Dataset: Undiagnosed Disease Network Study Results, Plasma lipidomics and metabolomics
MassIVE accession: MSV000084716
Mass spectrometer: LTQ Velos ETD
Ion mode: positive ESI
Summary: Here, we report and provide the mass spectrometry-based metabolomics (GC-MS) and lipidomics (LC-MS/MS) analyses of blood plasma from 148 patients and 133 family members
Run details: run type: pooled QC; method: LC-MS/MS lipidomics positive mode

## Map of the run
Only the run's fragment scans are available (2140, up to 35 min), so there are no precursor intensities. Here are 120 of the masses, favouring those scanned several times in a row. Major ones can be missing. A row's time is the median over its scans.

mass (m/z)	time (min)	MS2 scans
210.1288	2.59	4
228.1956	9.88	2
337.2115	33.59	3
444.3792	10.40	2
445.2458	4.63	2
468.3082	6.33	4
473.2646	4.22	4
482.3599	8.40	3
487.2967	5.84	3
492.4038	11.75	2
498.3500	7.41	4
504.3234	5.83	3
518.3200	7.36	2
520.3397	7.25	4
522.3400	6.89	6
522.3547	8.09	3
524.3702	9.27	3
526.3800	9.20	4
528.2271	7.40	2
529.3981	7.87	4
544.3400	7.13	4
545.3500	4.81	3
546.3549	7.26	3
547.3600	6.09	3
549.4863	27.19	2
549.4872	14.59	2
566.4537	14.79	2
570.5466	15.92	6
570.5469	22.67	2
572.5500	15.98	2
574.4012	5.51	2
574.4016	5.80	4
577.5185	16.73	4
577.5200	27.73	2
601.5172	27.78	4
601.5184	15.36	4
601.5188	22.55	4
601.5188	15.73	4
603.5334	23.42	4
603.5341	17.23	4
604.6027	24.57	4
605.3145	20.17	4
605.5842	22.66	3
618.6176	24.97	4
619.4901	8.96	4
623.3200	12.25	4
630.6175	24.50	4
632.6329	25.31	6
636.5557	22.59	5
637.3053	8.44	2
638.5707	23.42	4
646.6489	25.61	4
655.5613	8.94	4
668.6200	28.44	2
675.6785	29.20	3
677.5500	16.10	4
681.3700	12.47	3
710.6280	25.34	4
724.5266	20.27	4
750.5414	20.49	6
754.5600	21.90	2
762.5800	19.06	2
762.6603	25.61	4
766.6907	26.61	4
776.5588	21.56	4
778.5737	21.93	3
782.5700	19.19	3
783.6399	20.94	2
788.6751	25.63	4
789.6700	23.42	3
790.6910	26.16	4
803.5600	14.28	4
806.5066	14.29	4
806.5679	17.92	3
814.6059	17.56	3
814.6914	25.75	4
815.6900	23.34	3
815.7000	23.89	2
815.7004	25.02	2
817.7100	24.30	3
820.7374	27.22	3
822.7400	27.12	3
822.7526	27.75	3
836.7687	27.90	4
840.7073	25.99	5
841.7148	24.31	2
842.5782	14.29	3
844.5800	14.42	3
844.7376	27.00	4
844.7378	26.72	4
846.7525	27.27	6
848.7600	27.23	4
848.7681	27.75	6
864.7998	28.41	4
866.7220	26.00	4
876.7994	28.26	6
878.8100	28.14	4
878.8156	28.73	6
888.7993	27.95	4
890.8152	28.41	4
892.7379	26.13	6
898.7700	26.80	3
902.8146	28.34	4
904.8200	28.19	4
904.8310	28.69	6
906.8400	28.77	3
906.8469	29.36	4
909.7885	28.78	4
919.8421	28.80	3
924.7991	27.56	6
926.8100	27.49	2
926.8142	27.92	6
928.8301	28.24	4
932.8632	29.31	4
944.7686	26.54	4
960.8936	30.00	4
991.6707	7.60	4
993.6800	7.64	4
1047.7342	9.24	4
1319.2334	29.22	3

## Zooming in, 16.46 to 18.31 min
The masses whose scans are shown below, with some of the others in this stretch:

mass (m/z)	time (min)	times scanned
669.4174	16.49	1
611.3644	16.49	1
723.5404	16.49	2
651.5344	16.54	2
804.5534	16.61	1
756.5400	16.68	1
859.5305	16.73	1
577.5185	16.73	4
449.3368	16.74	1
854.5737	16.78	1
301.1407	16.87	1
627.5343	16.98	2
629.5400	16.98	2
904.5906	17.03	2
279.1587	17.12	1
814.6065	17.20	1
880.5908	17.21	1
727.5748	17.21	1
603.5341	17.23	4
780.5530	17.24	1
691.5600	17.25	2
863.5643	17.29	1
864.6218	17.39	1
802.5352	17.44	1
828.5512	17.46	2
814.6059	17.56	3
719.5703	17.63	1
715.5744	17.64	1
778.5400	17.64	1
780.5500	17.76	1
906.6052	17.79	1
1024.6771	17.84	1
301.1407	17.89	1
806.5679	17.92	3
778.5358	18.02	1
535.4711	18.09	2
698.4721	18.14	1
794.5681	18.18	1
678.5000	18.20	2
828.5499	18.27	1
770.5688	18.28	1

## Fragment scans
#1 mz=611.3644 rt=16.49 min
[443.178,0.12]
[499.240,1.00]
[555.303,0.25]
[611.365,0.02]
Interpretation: Ion formula probably C40H52O3P+. Confidence 0.66. Likely class: Benzene and substituted derivatives.
Peak formulas, by exact mass:
- 611.365 = C40H52O3P+ (precursor)
- 555.303 = C36H44O3P+ loss of C4H8
- 499.240 = C32H36O3P+ loss of C8H16
- 443.178 = C28H28O3P+ loss of C12H24
Candidates for C40H51O3P [M+H]+, with the chance of each:
- 10% CC(C)(C)c1ccc(OP(Oc2ccc(-c3ccccc3)cc2)Oc2ccc(C(C)(C)C)cc2C(C)(C)C)c(C(C)(C)C)c1 (in silico)
- 90% not listed

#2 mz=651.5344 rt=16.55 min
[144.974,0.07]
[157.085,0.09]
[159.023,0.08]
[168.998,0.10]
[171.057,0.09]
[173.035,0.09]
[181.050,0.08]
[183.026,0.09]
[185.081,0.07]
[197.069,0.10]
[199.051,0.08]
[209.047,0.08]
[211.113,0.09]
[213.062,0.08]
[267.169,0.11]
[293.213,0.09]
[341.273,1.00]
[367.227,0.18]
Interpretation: Ion formula probably C43H71O4+. This scan alone may not settle the call. Some main peaks are unassigned, so the spectrum may be mixed.

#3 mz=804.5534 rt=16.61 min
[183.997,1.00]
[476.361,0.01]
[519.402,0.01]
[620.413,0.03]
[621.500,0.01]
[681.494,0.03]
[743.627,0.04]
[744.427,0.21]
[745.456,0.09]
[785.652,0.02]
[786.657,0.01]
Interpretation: Ion formula probably C46H79NO8P+. This scan alone may not settle the call. Some main peaks are unassigned, so the spectrum may be mixed.

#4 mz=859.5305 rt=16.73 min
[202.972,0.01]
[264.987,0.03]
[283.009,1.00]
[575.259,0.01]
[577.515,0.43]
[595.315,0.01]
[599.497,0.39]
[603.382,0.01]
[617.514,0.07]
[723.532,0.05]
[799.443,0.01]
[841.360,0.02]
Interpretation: C43H81NaO13P+; most likely C43H81O13P as [M+Na]+. No structure assigned. Confidence 0.85. Likely class: Glycerophospholipids. This scan alone may not settle the call.
Peak formulas, by exact mass:
- 577.515 = C35H70NaO4+
- 283.009 = C11H7O9+

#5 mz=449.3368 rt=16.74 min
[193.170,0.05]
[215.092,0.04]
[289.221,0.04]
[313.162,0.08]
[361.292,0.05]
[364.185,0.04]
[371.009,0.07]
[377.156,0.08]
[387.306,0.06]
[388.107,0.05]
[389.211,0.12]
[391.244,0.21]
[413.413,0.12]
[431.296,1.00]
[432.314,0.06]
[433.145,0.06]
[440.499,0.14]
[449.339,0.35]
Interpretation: Ion formula probably C26H45N2O4+. This scan alone may not settle the call. Some main peaks are unassigned, so the spectrum may be mixed.

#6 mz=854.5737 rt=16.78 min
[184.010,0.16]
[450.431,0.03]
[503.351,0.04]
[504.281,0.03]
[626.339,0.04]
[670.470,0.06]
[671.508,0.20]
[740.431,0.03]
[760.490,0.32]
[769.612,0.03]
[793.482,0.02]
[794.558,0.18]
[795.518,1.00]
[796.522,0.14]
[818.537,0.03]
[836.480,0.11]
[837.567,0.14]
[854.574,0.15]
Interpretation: Elutes with scan 4, and together they fit one molecule, C43H81O13P, as [M+Na]+ there and [M+NH4]+ here. The ion is then C43H85NO13P+.

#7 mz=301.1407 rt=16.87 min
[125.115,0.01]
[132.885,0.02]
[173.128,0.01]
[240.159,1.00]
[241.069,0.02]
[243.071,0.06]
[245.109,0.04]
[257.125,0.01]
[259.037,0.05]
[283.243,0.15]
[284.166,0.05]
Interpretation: Composition C16H22NaO4+; not identified further. Another ion of the same compound would help confirm this. Some main peaks are unassigned, so the spectrum may be mixed.

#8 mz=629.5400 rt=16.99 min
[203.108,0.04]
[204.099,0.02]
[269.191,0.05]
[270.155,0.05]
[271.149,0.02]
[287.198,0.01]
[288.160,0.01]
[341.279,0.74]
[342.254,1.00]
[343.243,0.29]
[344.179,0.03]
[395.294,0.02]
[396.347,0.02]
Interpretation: Ion formula probably C41H71O4+.

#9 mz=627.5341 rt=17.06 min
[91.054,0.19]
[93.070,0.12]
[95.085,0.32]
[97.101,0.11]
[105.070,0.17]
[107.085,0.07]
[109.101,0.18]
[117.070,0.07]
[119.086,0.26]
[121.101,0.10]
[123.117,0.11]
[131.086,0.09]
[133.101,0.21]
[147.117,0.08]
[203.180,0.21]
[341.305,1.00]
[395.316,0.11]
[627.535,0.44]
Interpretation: Ion formula probably C41H71O4+.
Peak formulas, by exact mass:
- 627.535 = C41H71O4+ (precursor)
- 395.316 = C24H43O4+
- 341.305 = C21H41O3+
- 203.180 = C15H23+
- 147.117 = C11H15+
- 133.101 = C10H13+
- 131.086 = C10H11+
- 123.117 = C9H15+
- 121.101 = C9H13+
- 119.086 = C9H11+
- 117.070 = C9H9+
- 109.101 = C8H13+
- 107.085 = C8H11+
- 105.070 = C8H9+
- 97.101 = C7H13+
- 95.085 = C7H11+
- 93.070 = C7H9+
- 91.054 = C7H7+

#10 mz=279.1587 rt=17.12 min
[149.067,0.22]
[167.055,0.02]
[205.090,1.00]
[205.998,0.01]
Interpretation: Ion formula probably C16H23O4+. Some main peaks are unassigned, so the spectrum may be mixed.

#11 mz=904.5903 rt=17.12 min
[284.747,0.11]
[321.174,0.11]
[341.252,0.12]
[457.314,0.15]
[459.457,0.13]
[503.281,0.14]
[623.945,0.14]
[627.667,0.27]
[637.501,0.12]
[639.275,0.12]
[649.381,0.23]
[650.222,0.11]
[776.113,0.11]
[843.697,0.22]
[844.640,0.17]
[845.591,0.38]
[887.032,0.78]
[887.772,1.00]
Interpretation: Ion formula probably C47H87NO13P+. Some main peaks are unassigned, so the spectrum may be mixed.

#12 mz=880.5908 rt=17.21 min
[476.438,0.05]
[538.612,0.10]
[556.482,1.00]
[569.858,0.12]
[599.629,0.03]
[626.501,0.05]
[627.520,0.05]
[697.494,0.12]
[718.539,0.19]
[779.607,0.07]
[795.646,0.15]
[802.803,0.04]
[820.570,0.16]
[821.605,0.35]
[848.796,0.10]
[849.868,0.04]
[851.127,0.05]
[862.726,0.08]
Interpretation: Ion formula probably C45H87NO13P+. This scan alone may not settle the call.

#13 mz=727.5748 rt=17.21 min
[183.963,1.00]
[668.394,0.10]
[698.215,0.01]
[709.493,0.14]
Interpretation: Ion formula probably C41H80N2O6P+. This scan alone may not settle the call. Some main peaks are unassigned, so the spectrum may be mixed.

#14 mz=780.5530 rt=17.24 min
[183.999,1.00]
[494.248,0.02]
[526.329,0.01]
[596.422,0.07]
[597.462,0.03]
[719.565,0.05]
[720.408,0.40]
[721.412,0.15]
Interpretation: Ion formula probably C44H79NO8P+. This scan alone may not settle the call.

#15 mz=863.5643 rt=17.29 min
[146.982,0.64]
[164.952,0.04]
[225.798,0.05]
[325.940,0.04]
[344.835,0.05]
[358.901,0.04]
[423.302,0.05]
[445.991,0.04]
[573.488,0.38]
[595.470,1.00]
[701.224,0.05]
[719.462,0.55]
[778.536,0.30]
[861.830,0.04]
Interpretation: C45H84O13P+; most likely C45H83O13P as [M+H]+. No structure assigned. This scan alone may not settle the call. Confidence 0.71.
Peak formulas, by exact mass:
- 595.470 = C32H68O7P+
- 573.488 = C37H65O4+
- 423.302 = C25H44O3P+

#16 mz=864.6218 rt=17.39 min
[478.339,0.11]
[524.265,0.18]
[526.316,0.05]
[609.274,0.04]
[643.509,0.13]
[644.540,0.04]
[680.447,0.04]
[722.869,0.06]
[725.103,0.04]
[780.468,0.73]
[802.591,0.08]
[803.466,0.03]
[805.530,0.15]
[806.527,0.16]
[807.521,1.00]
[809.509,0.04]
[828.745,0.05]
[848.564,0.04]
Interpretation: Ion formula probably C46H90NO11S+. This scan alone may not settle the call. Some main peaks are unassigned, so the spectrum may be mixed.

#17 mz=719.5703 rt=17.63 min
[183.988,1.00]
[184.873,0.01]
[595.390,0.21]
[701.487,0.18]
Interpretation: Ion formula probably C39H80N2O7P+. This scan alone may not settle the call.

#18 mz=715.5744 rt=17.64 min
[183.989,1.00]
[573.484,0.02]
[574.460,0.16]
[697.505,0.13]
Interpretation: Ion formula probably C40H80N2O6P+. This scan alone may not settle the call.

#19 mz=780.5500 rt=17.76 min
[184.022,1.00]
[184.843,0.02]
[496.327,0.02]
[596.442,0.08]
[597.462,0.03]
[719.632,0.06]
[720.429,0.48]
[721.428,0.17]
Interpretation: Ion formula probably C44H79NO8P+.

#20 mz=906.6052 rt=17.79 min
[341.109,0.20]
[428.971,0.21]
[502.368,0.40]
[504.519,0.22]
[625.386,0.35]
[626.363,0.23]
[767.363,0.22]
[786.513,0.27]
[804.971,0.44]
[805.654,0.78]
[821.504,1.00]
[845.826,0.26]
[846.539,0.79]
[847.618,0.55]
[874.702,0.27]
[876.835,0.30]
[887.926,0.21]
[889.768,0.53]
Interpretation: Ion formula probably C47H89NO13P+. Another ion of the same compound would help confirm this.

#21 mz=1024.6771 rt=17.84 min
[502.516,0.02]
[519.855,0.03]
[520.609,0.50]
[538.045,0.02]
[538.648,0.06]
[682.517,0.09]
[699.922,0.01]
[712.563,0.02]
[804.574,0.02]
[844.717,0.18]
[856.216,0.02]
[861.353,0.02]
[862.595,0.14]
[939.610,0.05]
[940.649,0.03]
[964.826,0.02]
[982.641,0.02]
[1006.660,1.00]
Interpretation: Ion formula probably C52H98NO18+. This scan alone may not settle the call.

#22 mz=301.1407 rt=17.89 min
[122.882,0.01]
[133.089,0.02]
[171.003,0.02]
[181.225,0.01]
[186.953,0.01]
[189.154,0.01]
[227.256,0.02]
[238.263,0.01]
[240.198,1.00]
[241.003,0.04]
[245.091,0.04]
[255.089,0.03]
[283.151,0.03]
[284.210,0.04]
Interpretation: Composition C16H22NaO4+; not identified further. Another ion of the same compound would help confirm this. Some main peaks are unassigned, so the spectrum may be mixed.

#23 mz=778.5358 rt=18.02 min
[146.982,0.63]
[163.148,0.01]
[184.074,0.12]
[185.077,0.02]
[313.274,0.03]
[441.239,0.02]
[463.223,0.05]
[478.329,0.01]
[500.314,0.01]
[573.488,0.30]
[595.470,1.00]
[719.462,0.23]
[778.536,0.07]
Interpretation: Ion formula probably C42H78NNaO8P+. Confidence 0.51. Likely class: Glycerophospholipids.
Peak formulas, by exact mass:
- 778.536 = C42H78NNaO8P+ (precursor)
- 719.462 = C39H69NaO8P+ loss of C3H9N
- 463.223 = C23H37NaO6P+
- 146.982 = C2H5NaO4P+

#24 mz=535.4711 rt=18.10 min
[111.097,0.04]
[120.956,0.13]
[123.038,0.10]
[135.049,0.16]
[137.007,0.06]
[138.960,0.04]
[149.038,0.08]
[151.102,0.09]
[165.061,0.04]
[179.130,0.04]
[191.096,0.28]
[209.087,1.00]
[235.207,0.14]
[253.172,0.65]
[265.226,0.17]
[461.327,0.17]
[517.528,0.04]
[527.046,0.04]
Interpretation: Composition C34H63O4+; not identified further. This scan alone may not settle the call. Some main peaks are unassigned, so the spectrum may be mixed.

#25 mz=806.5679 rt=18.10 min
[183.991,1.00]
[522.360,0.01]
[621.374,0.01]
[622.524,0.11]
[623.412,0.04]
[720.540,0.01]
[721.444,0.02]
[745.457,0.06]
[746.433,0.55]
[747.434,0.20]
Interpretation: Ion formula probably C46H81NO8P+. Confidence 0.59.
Peak formulas, by exact mass:
- 183.991 = C7H5O4P+•

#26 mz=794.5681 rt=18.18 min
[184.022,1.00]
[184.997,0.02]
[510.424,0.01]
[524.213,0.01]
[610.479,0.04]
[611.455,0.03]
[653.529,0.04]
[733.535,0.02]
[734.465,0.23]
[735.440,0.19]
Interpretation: Ion formula probably C45H81NO8P+. This scan alone may not settle the call.

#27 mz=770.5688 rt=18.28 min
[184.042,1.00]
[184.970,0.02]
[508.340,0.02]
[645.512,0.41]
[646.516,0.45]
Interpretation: Ion formula probably C43H81NO8P+.

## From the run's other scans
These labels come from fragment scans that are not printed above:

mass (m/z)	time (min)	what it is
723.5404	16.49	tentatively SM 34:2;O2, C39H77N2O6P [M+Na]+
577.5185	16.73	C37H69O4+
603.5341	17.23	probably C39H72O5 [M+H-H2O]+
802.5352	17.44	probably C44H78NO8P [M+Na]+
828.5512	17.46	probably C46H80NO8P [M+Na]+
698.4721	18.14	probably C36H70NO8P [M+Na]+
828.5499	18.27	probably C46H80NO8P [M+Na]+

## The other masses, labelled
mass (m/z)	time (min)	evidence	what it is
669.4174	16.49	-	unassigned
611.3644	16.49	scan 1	tentatively C40H52O3P+
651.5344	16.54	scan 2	tentatively C43H71O4+ (the spectrum may be mixed)
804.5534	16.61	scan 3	tentatively C46H79NO8P+ (the spectrum may be mixed)
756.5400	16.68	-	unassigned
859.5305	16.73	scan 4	probably C43H81O13P [M+Na]+
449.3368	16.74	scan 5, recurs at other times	tentatively C26H45N2O4+ (the spectrum may be mixed) (perhaps background, or a peak's tail)
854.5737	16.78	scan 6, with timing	probably [M+NH4]+ of the molecule that gives 859.5305 (C43H81O13P)
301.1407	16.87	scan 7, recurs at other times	probably C16H22NaO4+ (the spectrum may be mixed) (perhaps background, or a peak's tail)
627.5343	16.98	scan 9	tentatively C41H71O4+
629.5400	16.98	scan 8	perhaps an isotope peak of C41H71O4+
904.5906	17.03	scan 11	tentatively C47H87NO13P+ (the spectrum may be mixed)
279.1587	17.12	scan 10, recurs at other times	tentatively C16H23O4+ (the spectrum may be mixed) (perhaps background, or a peak's tail)
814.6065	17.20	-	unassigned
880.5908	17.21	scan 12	tentatively C45H87NO13P+
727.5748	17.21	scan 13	tentatively C41H80N2O6P+ (the spectrum may be mixed)
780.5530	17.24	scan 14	tentatively C44H79NO8P+
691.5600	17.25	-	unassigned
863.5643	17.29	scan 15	probably C45H83O13P [M+H]+
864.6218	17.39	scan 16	tentatively C46H90NO11S+ (the spectrum may be mixed)
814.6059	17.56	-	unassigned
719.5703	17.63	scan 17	tentatively C39H80N2O7P+
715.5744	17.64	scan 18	tentatively C40H80N2O6P+
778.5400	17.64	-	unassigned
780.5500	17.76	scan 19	tentatively C44H79NO8P+
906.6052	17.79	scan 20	tentatively C47H89NO13P+
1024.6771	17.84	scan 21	tentatively C52H98NO18+
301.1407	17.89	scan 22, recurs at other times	probably C16H22NaO4+ (the spectrum may be mixed) (perhaps background, or a peak's tail)
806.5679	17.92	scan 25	tentatively C46H81NO8P+
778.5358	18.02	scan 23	tentatively C42H78NNaO8P+
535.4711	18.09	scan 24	probably C34H63O4+ (the spectrum may be mixed)
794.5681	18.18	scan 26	tentatively C45H81NO8P+
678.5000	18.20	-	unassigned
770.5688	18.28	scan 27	tentatively C43H81NO8P+

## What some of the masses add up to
- At 16.73 min, 2 masses probably come from one molecule, C43H81O13P: 859.5305 [M+Na]+ and 854.5737 [M+NH4]+.